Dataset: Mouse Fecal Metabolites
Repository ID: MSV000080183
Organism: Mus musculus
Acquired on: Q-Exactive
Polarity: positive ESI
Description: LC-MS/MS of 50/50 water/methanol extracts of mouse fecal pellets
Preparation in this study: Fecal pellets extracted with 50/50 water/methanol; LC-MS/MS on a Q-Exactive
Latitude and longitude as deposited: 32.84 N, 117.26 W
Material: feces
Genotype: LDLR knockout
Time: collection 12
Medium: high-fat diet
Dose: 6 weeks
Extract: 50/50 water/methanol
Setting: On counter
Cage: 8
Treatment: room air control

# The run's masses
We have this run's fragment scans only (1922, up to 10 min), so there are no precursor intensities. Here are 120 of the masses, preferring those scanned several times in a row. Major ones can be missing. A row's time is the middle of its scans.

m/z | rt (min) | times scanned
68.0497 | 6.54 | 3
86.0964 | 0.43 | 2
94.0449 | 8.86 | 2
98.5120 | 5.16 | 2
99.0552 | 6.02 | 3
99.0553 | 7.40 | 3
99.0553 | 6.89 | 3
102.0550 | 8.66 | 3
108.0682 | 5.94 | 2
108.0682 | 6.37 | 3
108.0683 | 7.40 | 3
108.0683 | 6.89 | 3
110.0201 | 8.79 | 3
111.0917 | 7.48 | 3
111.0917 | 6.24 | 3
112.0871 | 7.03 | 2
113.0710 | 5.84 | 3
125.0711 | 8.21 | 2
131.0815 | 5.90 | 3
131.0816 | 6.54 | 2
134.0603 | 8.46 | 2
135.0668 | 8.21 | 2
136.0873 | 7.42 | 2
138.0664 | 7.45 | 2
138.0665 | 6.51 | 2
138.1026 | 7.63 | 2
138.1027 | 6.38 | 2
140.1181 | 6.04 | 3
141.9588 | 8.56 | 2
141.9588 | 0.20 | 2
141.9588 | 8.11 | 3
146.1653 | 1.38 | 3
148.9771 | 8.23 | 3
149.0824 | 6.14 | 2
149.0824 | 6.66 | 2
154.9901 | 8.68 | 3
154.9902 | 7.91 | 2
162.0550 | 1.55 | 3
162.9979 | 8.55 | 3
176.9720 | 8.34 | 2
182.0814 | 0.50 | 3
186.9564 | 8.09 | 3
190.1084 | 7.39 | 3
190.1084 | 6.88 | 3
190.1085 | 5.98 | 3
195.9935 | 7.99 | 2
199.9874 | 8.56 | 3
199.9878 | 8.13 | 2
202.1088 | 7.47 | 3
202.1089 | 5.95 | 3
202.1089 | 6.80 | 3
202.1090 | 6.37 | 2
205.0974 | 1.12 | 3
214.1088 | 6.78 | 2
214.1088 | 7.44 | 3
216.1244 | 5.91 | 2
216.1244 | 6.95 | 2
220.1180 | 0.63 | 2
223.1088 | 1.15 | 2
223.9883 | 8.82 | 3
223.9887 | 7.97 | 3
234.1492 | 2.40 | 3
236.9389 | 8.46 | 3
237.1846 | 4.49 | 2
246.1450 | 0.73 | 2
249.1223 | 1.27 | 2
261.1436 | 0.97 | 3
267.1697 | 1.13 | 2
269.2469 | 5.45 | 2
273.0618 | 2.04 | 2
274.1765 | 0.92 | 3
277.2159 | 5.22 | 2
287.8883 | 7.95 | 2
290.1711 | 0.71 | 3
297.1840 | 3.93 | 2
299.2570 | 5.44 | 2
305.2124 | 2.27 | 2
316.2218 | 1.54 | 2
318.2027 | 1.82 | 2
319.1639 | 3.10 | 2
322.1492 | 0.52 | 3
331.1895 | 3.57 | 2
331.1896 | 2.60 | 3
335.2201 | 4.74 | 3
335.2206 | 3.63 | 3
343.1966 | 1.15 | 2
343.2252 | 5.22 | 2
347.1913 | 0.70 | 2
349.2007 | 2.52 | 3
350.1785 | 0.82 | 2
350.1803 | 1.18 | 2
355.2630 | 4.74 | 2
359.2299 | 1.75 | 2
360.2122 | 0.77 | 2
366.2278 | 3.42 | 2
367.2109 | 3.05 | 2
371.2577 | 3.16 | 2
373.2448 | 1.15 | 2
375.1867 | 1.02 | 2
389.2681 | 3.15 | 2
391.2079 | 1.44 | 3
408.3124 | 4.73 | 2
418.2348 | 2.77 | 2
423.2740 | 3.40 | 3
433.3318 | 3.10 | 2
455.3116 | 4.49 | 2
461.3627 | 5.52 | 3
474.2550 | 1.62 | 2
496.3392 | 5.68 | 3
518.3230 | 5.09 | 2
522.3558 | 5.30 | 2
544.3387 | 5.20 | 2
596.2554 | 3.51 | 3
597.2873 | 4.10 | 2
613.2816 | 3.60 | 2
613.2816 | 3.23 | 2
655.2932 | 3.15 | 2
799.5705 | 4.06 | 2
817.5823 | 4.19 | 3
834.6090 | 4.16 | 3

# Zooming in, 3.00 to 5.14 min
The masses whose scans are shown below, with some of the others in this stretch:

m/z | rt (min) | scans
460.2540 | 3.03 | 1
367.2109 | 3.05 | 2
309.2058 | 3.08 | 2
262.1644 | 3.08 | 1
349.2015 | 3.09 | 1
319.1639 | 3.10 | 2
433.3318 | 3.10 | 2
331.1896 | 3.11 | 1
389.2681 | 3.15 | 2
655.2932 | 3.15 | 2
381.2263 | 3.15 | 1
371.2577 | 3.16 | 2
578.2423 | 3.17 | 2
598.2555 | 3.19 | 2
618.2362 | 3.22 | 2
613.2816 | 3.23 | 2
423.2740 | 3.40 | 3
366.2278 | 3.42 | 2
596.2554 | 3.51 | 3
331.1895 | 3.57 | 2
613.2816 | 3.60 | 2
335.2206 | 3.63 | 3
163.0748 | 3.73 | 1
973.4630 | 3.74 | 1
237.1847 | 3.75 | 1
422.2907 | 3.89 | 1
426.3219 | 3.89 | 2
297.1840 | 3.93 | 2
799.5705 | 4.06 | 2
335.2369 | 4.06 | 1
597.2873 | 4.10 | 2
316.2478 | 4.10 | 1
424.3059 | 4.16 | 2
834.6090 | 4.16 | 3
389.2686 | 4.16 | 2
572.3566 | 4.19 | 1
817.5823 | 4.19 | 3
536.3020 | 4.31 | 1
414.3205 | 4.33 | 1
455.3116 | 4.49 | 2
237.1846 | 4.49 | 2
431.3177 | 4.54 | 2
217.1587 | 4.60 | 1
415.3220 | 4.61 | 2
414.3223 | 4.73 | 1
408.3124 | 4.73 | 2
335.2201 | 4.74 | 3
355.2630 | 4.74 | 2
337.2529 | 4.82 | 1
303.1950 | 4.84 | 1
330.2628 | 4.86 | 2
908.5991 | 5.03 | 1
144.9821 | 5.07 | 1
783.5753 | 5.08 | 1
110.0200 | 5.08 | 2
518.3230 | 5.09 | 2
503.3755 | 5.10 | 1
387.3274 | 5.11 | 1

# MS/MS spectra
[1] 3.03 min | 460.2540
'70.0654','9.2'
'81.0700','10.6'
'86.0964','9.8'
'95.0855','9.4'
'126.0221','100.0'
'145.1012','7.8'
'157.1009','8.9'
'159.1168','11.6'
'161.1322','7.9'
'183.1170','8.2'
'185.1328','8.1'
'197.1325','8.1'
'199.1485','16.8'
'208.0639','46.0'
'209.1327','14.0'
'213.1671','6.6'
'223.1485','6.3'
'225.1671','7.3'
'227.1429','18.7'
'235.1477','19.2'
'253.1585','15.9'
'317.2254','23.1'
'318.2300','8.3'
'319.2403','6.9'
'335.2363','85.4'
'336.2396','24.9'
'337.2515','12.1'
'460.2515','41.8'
Best ion formula, uncertain: C26H38NO4S+. Possibly formed in the source.
Peaks: 460.2515 = precursor; 337.2515 = C24H33O+ (C2H5NO3S lost); 335.2363 = C24H31O+ (C2H7NO3S lost); 319.2403 = C24H31+ (C2H7NO4S lost); 317.2254 = C24H29+; 253.1585 = C18H21O+; 235.1477 = C18H19+; 227.1429 = C16H19O+; 225.1671 = C14H25S+; 223.1485 = C17H19+; 213.1671 = C13H25S+; 209.1327 = C16H17+; 208.0639 = C7H14NO4S+; 199.1485 = C15H19+; 197.1325 = C15H17+; 185.1328 = C14H17+; 183.1170 = C14H15+; 161.1322 = C12H17+; 159.1168 = C12H15+; 157.1009 = C12H13+; 145.1012 = C11H13+; 126.0221 = C2H8NO3S+; 95.0855 = C7H11+; 86.0964 = C5H12N+; 81.0700 = C6H9+; 70.0654 = C4H8N+

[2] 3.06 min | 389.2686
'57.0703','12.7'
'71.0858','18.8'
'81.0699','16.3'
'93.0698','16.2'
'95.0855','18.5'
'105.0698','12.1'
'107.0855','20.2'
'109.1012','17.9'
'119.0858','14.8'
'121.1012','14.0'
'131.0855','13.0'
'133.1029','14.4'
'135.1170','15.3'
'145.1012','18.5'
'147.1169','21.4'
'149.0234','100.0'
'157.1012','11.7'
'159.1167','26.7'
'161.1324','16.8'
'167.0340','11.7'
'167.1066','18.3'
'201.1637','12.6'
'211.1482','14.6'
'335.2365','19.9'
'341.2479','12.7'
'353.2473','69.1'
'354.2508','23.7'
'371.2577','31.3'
The ion is C24H37O4+.
Peaks: 371.2577 = C24H35O3+ (H2O lost); 353.2473 = C24H33O2+ (2 H2O lost); 341.2479 = C23H33O2+ (CH4O2 lost); 335.2365 = C24H31O+ (3 H2O lost); 211.1482 = C16H19+ (C8H18O4 lost); 201.1637 = C15H21+ (C9H16O4 lost); 167.1066 = C10H15O2+; 167.0340 = C8H7O4+; 161.1324 = C12H17+; 159.1167 = C12H15+; 157.1012 = C12H13+; 149.0234 = C8H5O3+; 147.1169 = C11H15+; 145.1012 = C11H13+; 135.1170 = C10H15+; 131.0855 = C10H11+; 121.1012 = C9H13+; 119.0858 = C9H11+; 109.1012 = C8H13+; 107.0855 = C8H11+; 105.0698 = C8H9+; 95.0855 = C7H11+; 93.0698 = C7H9+; 81.0699 = C6H9+; 71.0858 = C5H11+; 57.0703 = C4H9+

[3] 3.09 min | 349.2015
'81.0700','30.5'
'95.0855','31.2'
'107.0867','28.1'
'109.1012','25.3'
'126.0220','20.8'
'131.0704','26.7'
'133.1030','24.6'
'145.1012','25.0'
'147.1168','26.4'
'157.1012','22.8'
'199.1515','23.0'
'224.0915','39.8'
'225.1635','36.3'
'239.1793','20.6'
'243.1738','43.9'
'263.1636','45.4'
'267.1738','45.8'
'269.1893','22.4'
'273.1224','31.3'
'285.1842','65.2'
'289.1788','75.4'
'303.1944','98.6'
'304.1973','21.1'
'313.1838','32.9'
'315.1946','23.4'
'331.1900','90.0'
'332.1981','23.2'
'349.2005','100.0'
The ion is C20H29O5+.
Peaks: 349.2005 = precursor; 332.1981 = C20H28O4+•; 331.1900 = C20H27O4+ (H2O lost); 303.1944 = C19H27O3+ (CH2O2 lost); 289.1788 = C18H25O3+ (C2H4O2 lost); 285.1842 = C19H25O2+ (CH2O2 + H2O lost); 269.1893 = C19H25O+ (CH4O4 lost); 267.1738 = C19H23O+; 263.1636 = C16H23O3+ (C4H6O2 lost); 243.1738 = C17H23O+ (C3H6O4 lost); 239.1793 = C18H23+ (C2H6O5 lost); 225.1635 = C17H21+ (C3H8O5 lost); 157.1012 = C12H13+ (C8H16O5 lost); 147.1168 = C11H15+; 145.1012 = C11H13+; 131.0704 = C6H11O3+; 109.1012 = C8H13+; 95.0855 = C7H11+; 81.0700 = C6H9+

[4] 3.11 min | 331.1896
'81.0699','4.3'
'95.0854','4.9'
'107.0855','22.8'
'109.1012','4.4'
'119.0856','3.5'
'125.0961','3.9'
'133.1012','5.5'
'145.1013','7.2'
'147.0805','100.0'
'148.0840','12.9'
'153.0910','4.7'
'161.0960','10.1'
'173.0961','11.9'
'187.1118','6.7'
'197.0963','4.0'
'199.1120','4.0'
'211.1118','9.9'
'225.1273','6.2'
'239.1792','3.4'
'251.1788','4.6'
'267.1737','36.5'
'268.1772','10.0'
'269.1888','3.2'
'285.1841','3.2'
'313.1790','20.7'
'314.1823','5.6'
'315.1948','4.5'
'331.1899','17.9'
The ion is C20H27O4+.
Peaks: 331.1899 = precursor; 313.1790 = C20H25O3+ (H2O lost); 267.1737 = C19H23O+ (CH2O2 + H2O lost); 251.1788 = C19H23+ (CH4O4 lost); 225.1273 = C16H17O+ (C4H10O3 lost); 211.1118 = C15H15O+ (C5H12O3 lost); 197.0963 = C14H13O+ (C6H14O3 lost); 187.1118 = C13H15O+ (C7H12O3 lost); 173.0961 = C12H13O+ (C8H14O3 lost); 161.0960 = C11H13O+ (C9H14O3 lost); 153.0910 = C9H13O2+ (C11H14O2 lost); 147.0805 = C10H11O+ (C10H16O3 lost); 145.1013 = C11H13+ (C9H14O4 lost); 133.1012 = C10H13+ (C10H14O4 lost); 109.1012 = C8H13+; 107.0855 = C8H11+; 95.0854 = C7H11+; 81.0699 = C6H9+

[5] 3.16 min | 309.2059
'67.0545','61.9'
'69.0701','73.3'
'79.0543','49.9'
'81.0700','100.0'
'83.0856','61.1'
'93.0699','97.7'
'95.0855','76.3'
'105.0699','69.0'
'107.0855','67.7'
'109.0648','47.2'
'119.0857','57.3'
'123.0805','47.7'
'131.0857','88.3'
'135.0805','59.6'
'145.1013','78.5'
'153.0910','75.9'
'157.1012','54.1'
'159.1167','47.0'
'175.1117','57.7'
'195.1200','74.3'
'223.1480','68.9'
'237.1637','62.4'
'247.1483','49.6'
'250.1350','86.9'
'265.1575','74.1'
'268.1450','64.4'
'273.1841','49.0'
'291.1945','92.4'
The ion is C18H29O4+.
Peaks: 291.1945 = C18H27O3+ (H2O lost); 273.1841 = C18H25O2+ (2 H2O lost); 237.1637 = C18H21+; 223.1480 = C17H19+; 175.1117 = C12H15O+ (C6H14O3 lost); 159.1167 = C12H15+ (C6H14O4 lost); 157.1012 = C12H13+; 153.0910 = C9H13O2+ (C9H16O2 lost); 145.1013 = C11H13+ (C7H16O4 lost); 135.0805 = C9H11O+ (C9H18O3 lost); 131.0857 = C10H11+ (C8H18O4 lost); 123.0805 = C8H11O+ (C10H18O3 lost); 119.0857 = C9H11+ (C9H18O4 lost); 109.0648 = C7H9O+; 107.0855 = C8H11+; 105.0699 = C8H9+; 95.0855 = C7H11+; 93.0699 = C7H9+; 83.0856 = C6H11+; 81.0700 = C6H9+; 79.0543 = C6H7+; 69.0701 = C5H9+; 67.0545 = C5H7+
Possible structures for C18H28O4 [M+H]+ (probability): 9-A1-PhytoP, CCC1C=CC(=O)C1C=CC(O)CCCCCCCC(=O)O (6%); CCC1OC(=O)CCCCC=CCC(O)C2C3C(O)CC1C23 (4%); other (90%)

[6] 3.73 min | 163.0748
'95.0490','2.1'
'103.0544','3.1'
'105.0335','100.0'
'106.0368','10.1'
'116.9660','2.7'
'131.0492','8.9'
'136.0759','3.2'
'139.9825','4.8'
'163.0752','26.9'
The ion is C10H11O2+.
Peaks: 163.0752 = precursor; 131.0492 = C9H7O+ (CH4O lost); 105.0335 = C7H5O+ (C3H6O lost)
Possible structures for C10H10O2 [M+H]+ (probability): Allyl benzoate, C=CCOC(=O)c1ccccc1 (29%); Benzoylacetone, CC(=O)CC(=O)c1ccccc1 (5%); other (66%)

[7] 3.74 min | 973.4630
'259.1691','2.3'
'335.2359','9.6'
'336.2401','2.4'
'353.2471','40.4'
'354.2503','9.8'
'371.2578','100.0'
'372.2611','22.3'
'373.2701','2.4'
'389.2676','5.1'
The ion is C48H77O16S2+. Class: Steroids and steroid derivatives. Another ion of the same compound would help confirm this.
Peaks: 389.2676 = C24H37O4+; 371.2578 = C24H35O3+; 353.2471 = C24H33O2+; 335.2359 = C24H31O+

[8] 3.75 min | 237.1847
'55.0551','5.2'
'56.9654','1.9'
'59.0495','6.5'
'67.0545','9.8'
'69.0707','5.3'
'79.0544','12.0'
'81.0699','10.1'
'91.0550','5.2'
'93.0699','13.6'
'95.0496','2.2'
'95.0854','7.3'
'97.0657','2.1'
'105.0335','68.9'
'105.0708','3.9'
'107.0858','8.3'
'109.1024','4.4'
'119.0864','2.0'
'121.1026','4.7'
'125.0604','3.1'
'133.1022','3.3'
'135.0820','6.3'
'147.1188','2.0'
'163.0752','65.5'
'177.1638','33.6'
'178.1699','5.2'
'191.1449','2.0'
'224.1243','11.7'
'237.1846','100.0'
The ion is C15H25O2+.
Peaks: 237.1846 = precursor; 177.1638 = C13H21+ (C2H4O2 lost); 125.0604 = C7H9O2+ (C8H16 lost); 107.0858 = C8H11+ (C7H14O2 lost); 105.0708 = C8H9+ (C7H16O2 lost); 105.0335 = C7H5O+; 95.0854 = C7H11+ (C8H14O2 lost); 93.0699 = C7H9+ (C8H16O2 lost); 91.0550 = C7H7+ (C8H18O2 lost); 81.0699 = C6H9+ (C9H16O2 lost); 79.0544 = C6H7+ (C9H18O2 lost); 69.0707 = C5H9+ (C10H16O2 lost); 67.0545 = C5H7+ (C10H18O2 lost); 59.0495 = C3H7O+ (C12H18O lost); 55.0551 = C4H7+ (C11H18O2 lost)
Possible structures for C15H24O2 [M+H]+ (probability): beta-Ionyl acetate, CC(=O)OC(C)C=CC1=C(C)CCCC1(C)C (14%); [4-(4-methylpent-3-enyl)cyclohex-3-en-1-yl]methyl acetate, CC(=O)OCC1CC=C(CCC=C(C)C)CC1 (7%); CC(=O)OCC1CCC=C(CCC=C(C)C)C1 (6%); other (73%)

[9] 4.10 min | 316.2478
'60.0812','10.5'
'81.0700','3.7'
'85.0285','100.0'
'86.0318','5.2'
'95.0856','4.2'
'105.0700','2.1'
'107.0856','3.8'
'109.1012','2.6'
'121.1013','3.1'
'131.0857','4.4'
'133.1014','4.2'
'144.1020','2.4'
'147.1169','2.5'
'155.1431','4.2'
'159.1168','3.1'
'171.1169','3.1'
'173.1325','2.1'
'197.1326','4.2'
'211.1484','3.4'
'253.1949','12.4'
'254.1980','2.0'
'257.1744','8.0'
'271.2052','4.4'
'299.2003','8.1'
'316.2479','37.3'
acylcarnitine; CAR 10:0; C17H33NO4; [M+H]+.
Peaks: 316.2479 = precursor; 257.1744 = C14H25O4+ (C3H9N lost); 155.1431 = C10H19O+ (C7H15NO3 lost); 133.1014 = C10H13+; 131.0857 = C10H11+; 95.0856 = C7H11+; 85.0285 = C4H5O2+; 60.0812 = C3H10N+

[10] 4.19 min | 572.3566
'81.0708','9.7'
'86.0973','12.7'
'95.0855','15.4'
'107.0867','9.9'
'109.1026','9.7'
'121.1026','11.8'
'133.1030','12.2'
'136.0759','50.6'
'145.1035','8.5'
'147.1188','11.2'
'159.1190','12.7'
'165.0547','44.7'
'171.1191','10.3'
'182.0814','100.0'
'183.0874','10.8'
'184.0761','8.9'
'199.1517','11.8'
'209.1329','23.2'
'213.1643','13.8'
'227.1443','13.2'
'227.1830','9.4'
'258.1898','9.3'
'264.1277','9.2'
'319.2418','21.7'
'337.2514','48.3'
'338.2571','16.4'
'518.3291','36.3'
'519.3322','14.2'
Tentative: Tyr-CA (C33H49NO7, [M+H]+), CC(CCC(=O)NC(Cc1ccc(O)cc1)C(=O)O)C1CCC2C3C(O)CC4CC(O)CCC4(C)C3CC(O)C12C, or a close isomer. Ambiguous: Tyr-aMCA (CC(CCC(=O)NC(Cc1ccc(O)cc1)C(=O)O)C1CCC2C3C(O)C(O)C4CC(O)CCC4(C)C3CCC12C) fits too.
Peaks: 518.3291 = C33H44NO4+ (3 H2O lost); 337.2514 = C24H33O+; 319.2418 = C24H31+; 227.1443 = C16H19O+; 213.1643 = C16H21+; 209.1329 = C16H17+; 182.0814 = C9H12NO3+; 165.0547 = C9H9O3+; 136.0759 = C8H10NO+; 95.0855 = C7H11+; 81.0708 = C6H9+

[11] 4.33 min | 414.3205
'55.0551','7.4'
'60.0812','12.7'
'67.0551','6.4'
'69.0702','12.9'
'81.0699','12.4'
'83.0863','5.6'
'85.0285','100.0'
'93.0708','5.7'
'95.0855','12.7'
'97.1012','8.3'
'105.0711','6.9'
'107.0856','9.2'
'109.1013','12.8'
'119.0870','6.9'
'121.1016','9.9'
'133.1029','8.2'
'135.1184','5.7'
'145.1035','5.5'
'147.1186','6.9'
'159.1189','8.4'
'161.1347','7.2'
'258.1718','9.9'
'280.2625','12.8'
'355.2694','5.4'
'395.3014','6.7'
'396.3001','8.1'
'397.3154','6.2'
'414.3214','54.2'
Level 3: CAR 16:1;O | C23H43NO5 | [M+H]+.
Peaks: 414.3214 = precursor; 280.2625 = C18H34NO+ (C5H10O4 lost); 121.1016 = C9H13+; 109.1013 = C8H13+; 107.0856 = C8H11+; 97.1012 = C7H13+; 95.0855 = C7H11+; 93.0708 = C7H9+; 85.0285 = C4H5O2+; 83.0863 = C6H11+; 81.0699 = C6H9+; 69.0702 = C5H9+; 67.0551 = C5H7+; 60.0812 = C3H10N+; 55.0551 = C4H7+

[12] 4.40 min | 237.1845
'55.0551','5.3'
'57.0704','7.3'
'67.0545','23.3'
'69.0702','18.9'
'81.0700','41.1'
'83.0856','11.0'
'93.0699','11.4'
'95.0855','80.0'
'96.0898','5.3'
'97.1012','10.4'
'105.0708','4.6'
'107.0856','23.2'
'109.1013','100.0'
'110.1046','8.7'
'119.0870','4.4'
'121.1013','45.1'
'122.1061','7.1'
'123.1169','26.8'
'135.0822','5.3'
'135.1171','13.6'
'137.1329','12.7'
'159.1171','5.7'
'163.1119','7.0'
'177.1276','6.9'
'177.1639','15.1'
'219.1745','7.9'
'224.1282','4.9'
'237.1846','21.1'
The ion is C15H25O2+.
Peaks: 237.1846 = precursor; 219.1745 = C15H23O+ (H2O lost); 177.1639 = C13H21+ (C2H4O2 lost); 177.1276 = C12H17O+ (C3H8O lost); 163.1119 = C11H15O+ (C4H10O lost); 159.1171 = C12H15+; 137.1329 = C10H17+ (C5H8O2 lost); 135.1171 = C10H15+ (C5H10O2 lost); 123.1169 = C9H15+ (C6H10O2 lost); 121.1013 = C9H13+ (C6H12O2 lost); 109.1013 = C8H13+ (C7H12O2 lost); 107.0856 = C8H11+ (C7H14O2 lost); 105.0708 = C8H9+ (C7H16O2 lost); 97.1012 = C7H13+ (C8H12O2 lost); 95.0855 = C7H11+ (C8H14O2 lost); 93.0699 = C7H9+ (C8H16O2 lost); 83.0856 = C6H11+ (C9H14O2 lost); 81.0700 = C6H9+ (C9H16O2 lost); 69.0702 = C5H9+ (C10H16O2 lost); 67.0545 = C5H7+ (C10H18O2 lost); 57.0704 = C4H9+ (C11H16O2 lost); 55.0551 = C4H7+ (C11H18O2 lost)

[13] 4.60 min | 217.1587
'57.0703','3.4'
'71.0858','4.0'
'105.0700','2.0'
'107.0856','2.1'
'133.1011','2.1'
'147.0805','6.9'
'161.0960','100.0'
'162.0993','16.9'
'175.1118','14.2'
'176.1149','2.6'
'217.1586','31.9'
The ion is C15H21O+.
Peaks: 217.1586 = precursor; 175.1118 = C12H15O+ (C3H6 lost); 161.0960 = C11H13O+ (C4H8 lost); 147.0805 = C10H11O+ (C5H10 lost); 71.0858 = C5H11+ (C10H10O lost)

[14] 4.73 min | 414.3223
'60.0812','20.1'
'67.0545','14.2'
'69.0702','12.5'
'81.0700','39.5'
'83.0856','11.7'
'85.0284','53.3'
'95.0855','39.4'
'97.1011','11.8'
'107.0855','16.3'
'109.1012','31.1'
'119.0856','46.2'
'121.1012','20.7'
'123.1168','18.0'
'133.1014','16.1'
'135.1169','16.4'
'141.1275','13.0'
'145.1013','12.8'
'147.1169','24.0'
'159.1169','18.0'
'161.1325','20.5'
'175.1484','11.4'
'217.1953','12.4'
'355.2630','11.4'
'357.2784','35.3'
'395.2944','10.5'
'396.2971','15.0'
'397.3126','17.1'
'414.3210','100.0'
Lipid: CAR 16:1;O (C23H43NO5, [M+H]+).
Peaks: 414.3210 = precursor; 217.1953 = C16H25+; 175.1484 = C13H19+; 161.1325 = C12H17+; 159.1169 = C12H15+; 147.1169 = C11H15+; 145.1013 = C11H13+; 141.1275 = C9H17O+; 135.1169 = C10H15+; 133.1014 = C10H13+; 123.1168 = C9H15+; 121.1012 = C9H13+; 119.0856 = C9H11+; 109.1012 = C8H13+; 107.0855 = C8H11+; 97.1011 = C7H13+; 95.0855 = C7H11+; 85.0284 = C4H5O2+; 83.0856 = C6H11+; 81.0700 = C6H9+; 69.0702 = C5H9+; 67.0545 = C5H7+; 60.0812 = C3H10N+

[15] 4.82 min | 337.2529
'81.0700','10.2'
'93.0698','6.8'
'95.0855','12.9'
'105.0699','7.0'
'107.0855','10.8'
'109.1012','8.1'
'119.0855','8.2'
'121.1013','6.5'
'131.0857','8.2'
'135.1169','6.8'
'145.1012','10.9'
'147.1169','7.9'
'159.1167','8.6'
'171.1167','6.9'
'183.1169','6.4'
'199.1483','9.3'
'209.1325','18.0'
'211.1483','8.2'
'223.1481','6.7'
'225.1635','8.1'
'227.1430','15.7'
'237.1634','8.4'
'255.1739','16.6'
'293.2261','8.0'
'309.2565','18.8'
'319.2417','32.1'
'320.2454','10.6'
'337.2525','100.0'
The ion is C24H33O+.
Peaks: 337.2525 = precursor; 319.2417 = C24H31+ (H2O lost); 309.2565 = C23H33+ (CO lost); 293.2261 = C22H29+ (C2H4O lost); 255.1739 = C18H23O+ (C6H10 lost); 237.1634 = C18H21+ (C6H12O lost); 227.1430 = C16H19O+ (C8H14 lost); 225.1635 = C17H21+ (C7H12O lost); 223.1481 = C17H19+ (C7H14O lost); 211.1483 = C16H19+ (C8H14O lost); 209.1325 = C16H17+ (C8H16O lost); 199.1483 = C15H19+ (C9H14O lost); 183.1169 = C14H15+ (C10H18O lost); 171.1167 = C13H15+ (C11H18O lost); 159.1167 = C12H15+ (C12H18O lost); 147.1169 = C11H15+ (C13H18O lost); 145.1012 = C11H13+ (C13H20O lost); 135.1169 = C10H15+; 131.0857 = C10H11+; 121.1013 = C9H13+; 119.0855 = C9H11+; 109.1012 = C8H13+; 107.0855 = C8H11+; 105.0699 = C8H9+; 95.0855 = C7H11+; 93.0698 = C7H9+; 81.0700 = C6H9+

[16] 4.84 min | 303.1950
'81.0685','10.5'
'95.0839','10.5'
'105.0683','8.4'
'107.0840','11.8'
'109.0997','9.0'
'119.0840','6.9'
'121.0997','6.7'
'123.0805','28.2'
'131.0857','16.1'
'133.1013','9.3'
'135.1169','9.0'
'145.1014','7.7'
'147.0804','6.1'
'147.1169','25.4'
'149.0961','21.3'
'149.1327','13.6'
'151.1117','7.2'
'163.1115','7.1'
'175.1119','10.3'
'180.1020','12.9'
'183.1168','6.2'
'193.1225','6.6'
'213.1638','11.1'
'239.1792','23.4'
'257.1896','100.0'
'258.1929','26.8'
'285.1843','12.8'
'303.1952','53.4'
Level 3: related to the [M+H-H2O]+ ion of 7-hydroxy-1,4a-dimethyl-9-oxo-7-propan-2-yl-2,3,4,4b,5,6,10,10a-octahydrophenanthrene-1-carboxylic acid, CC(C)C1(O)C=C2C(=O)CC3C(C)(C(=O)O)CCCC3(C)C2CC1, with -CH2 (-14.0157 Da). That gives C19H27O3+. The scaffold is a hypothesis.
Peaks: 303.1952 = precursor; 285.1843 = C19H25O2+ (H2O lost); 257.1896 = C18H25O+ (CH2O2 lost); 239.1792 = C18H23+ (CH2O2 + H2O lost); 213.1638 = C16H21+ (C3H6O3 lost); 183.1168 = C14H15+ (C5H12O3 lost); 175.1119 = C12H15O+ (C7H12O2 lost); 163.1115 = C11H15O+ (C8H12O2 lost); 149.0961 = C10H13O+ (C9H14O2 lost); 147.1169 = C11H15+ (C8H12O3 lost); 147.0804 = C10H11O+ (C9H16O2 lost); 145.1014 = C11H13+ (C8H14O3 lost); 135.1169 = C10H15+ (C9H12O3 lost); 133.1013 = C10H13+ (C9H14O3 lost); 131.0857 = C10H11+ (C9H16O3 lost)

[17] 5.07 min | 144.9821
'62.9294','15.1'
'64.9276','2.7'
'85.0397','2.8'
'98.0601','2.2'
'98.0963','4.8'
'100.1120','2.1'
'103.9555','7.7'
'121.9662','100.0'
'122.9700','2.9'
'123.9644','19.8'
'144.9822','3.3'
Likely inorganic or metal-containing ion.

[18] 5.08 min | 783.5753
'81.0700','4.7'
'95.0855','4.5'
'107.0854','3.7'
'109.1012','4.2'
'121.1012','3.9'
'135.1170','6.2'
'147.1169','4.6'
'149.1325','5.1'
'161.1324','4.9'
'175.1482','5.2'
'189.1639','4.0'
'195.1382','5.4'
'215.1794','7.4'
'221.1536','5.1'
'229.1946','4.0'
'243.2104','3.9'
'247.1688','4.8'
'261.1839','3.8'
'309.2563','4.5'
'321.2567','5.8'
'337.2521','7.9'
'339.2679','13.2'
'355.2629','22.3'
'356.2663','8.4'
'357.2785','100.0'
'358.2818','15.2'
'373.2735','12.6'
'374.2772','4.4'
Best ion formula, uncertain: C48H79O8+.
Peaks: 373.2735 = C24H37O3+; 357.2785 = C24H37O2+; 355.2629 = C24H35O2+; 339.2679 = C24H35O+; 337.2521 = C24H33O+; 321.2567 = C24H33+; 309.2563 = C23H33+; 247.1688 = C16H23O2+; 221.1536 = C14H21O2+; 215.1794 = C16H23+; 195.1382 = C12H19O2+; 189.1639 = C14H21+; 175.1482 = C13H19+; 161.1324 = C12H17+; 149.1325 = C11H17+; 147.1169 = C11H15+; 135.1170 = C10H15+; 109.1012 = C8H13+; 95.0855 = C7H11+; 81.0700 = C6H9+
Possible structures for C48H78O8 [M+H]+ (probability): CC(CCC(=O)O)C1CCC2C3C(O)CC4CC(OC(=O)CCC(C)C5CCC6C7C(O)CC8CC(O)CCC8(C)C7CC(O)C56C)CCC4(C)C3CCC12C (8%); CC(CCC(=O)OC1CCC2(C)C(C1)CC(O)C1C2CC(O)C2(C)C(C(C)CCC(=O)O)CCC12)C1CCC2C3CCC4CC(O)CCC4(C)C3CC(O)C12C (3%); other (89%)

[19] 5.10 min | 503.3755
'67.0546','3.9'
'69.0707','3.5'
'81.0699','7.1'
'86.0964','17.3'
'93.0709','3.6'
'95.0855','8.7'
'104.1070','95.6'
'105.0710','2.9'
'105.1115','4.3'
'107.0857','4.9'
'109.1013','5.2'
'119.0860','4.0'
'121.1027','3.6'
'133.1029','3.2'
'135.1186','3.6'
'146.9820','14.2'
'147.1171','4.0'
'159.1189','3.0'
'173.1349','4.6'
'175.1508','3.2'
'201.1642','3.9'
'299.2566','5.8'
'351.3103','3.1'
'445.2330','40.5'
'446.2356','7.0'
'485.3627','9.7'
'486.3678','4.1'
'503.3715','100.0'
Low-mass fragments fit 109.1013 C8H13+, 107.0857 C8H11+, 104.1070 C5H14NO+, 95.0855 C7H11+, 86.0964 C5H12N+, 81.0699 C6H9+.

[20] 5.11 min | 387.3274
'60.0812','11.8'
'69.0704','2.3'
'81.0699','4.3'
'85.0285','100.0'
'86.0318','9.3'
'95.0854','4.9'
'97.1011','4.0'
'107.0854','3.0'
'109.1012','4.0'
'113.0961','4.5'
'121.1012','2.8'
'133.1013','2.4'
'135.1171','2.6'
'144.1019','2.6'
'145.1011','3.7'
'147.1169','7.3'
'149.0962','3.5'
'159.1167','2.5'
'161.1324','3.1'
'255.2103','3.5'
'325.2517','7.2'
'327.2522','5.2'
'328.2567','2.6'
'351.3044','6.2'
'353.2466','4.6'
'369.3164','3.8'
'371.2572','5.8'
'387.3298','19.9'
Best ion formula, uncertain: C26H43O2+. Another ion of the same compound would help confirm this.
Peaks: 387.3298 = precursor; 351.3044 = C26H39+ (2 H2O lost); 325.2517 = C23H33O+; 147.1169 = C11H15+; 113.0961 = C7H13O+; 97.1011 = C7H13+; 95.0854 = C7H11+; 85.0285 = C4H5O2+; 81.0699 = C6H9+

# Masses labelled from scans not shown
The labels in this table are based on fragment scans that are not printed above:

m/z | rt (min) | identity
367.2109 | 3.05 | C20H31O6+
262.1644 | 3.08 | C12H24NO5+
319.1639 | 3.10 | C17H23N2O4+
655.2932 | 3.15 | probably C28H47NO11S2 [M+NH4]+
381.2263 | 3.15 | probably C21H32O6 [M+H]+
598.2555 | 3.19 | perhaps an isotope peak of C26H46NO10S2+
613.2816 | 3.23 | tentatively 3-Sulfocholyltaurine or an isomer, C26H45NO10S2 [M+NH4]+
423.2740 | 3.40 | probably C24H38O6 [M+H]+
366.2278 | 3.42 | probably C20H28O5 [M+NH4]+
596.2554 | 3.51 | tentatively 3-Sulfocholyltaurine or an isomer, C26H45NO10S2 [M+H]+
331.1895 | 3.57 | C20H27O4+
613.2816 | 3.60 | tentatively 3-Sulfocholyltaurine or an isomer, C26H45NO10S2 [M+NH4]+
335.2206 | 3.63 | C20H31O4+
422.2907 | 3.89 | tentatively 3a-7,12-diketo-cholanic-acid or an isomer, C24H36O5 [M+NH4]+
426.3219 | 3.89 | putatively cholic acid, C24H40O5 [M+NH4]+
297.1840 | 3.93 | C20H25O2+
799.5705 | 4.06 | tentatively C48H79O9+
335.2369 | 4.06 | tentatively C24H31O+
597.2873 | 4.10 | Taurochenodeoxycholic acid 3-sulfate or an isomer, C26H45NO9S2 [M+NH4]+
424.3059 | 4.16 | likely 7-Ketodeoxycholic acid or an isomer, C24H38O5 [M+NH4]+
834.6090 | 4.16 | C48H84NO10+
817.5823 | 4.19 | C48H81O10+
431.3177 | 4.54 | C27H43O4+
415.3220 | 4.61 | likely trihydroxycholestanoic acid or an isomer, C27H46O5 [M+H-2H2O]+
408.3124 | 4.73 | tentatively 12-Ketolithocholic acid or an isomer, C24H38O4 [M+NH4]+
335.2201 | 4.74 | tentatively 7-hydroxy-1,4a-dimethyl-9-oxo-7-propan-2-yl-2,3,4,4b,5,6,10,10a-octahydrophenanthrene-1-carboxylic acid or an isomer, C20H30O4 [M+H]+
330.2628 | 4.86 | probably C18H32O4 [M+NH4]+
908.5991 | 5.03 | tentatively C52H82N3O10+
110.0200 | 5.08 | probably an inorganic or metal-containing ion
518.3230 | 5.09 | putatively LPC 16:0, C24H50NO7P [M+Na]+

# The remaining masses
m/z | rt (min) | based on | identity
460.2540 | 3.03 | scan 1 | tentatively C26H38NO4S+
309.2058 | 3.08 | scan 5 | C18H29O4+
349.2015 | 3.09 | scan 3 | C20H29O5+
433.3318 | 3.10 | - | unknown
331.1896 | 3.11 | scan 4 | C20H27O4+
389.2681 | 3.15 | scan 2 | C24H37O4+
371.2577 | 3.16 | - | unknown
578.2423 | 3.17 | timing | probably [M+H-H2O]+ of the molecule that gives 613.2816 (tentatively 3-Sulfocholyltaurine or an isomer)
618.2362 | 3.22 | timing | probably [M+Na]+ of the molecule that gives 613.2816 (tentatively 3-Sulfocholyltaurine or an isomer)
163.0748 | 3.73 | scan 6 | C10H11O2+
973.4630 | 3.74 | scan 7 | probably C48H77O16S2+
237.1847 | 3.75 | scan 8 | C15H25O2+
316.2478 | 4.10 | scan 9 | CAR 10:0, C17H33NO4 [M+H]+
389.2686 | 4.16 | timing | probably [M+H-H2O]+ of the molecule that gives 424.3059 (likely 7-Ketodeoxycholic acid or an isomer)
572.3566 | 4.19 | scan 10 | tentatively Tyr-CA or an isomer, C33H49NO7 [M+H]+
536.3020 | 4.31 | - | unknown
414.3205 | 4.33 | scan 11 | CAR 16:1;O, C23H43NO5 [M+H]+
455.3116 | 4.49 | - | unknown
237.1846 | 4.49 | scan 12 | C15H25O2+
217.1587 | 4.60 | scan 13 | C15H21O+
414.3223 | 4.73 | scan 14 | CAR 16:1;O, C23H43NO5 [M+H]+
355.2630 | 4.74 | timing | probably [M+H-2H2O]+ of the molecule that gives 408.3124 (tentatively 12-Ketolithocholic acid or an isomer)
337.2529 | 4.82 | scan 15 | C24H33O+
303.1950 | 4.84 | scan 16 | C19H27O3+
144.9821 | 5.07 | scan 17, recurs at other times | probably an inorganic or metal-containing ion (perhaps background, or a peak's tail)
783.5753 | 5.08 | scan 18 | tentatively C48H79O8+
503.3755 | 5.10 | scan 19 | unknown
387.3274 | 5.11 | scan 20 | tentatively C26H43O2+

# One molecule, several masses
- At 3.23 min, 3 masses probably come from one molecule, tentatively 3-Sulfocholyltaurine or an isomer (C26H45NO10S2): 613.2816 [M+NH4]+, 618.2362 [M+Na]+ and 578.2423 [M+H-H2O]+.
- At 4.16 min, 2 masses probably come from one molecule, likely 7-Ketodeoxycholic acid or an isomer (C24H38O5): 424.3059 [M+NH4]+ and 389.2686 [M+H-H2O]+.
- At 4.73 min, 2 masses probably come from one molecule, tentatively 12-Ketolithocholic acid or an isomer (C24H38O4): 408.3124 [M+NH4]+ and 355.2630 [M+H-2H2O]+.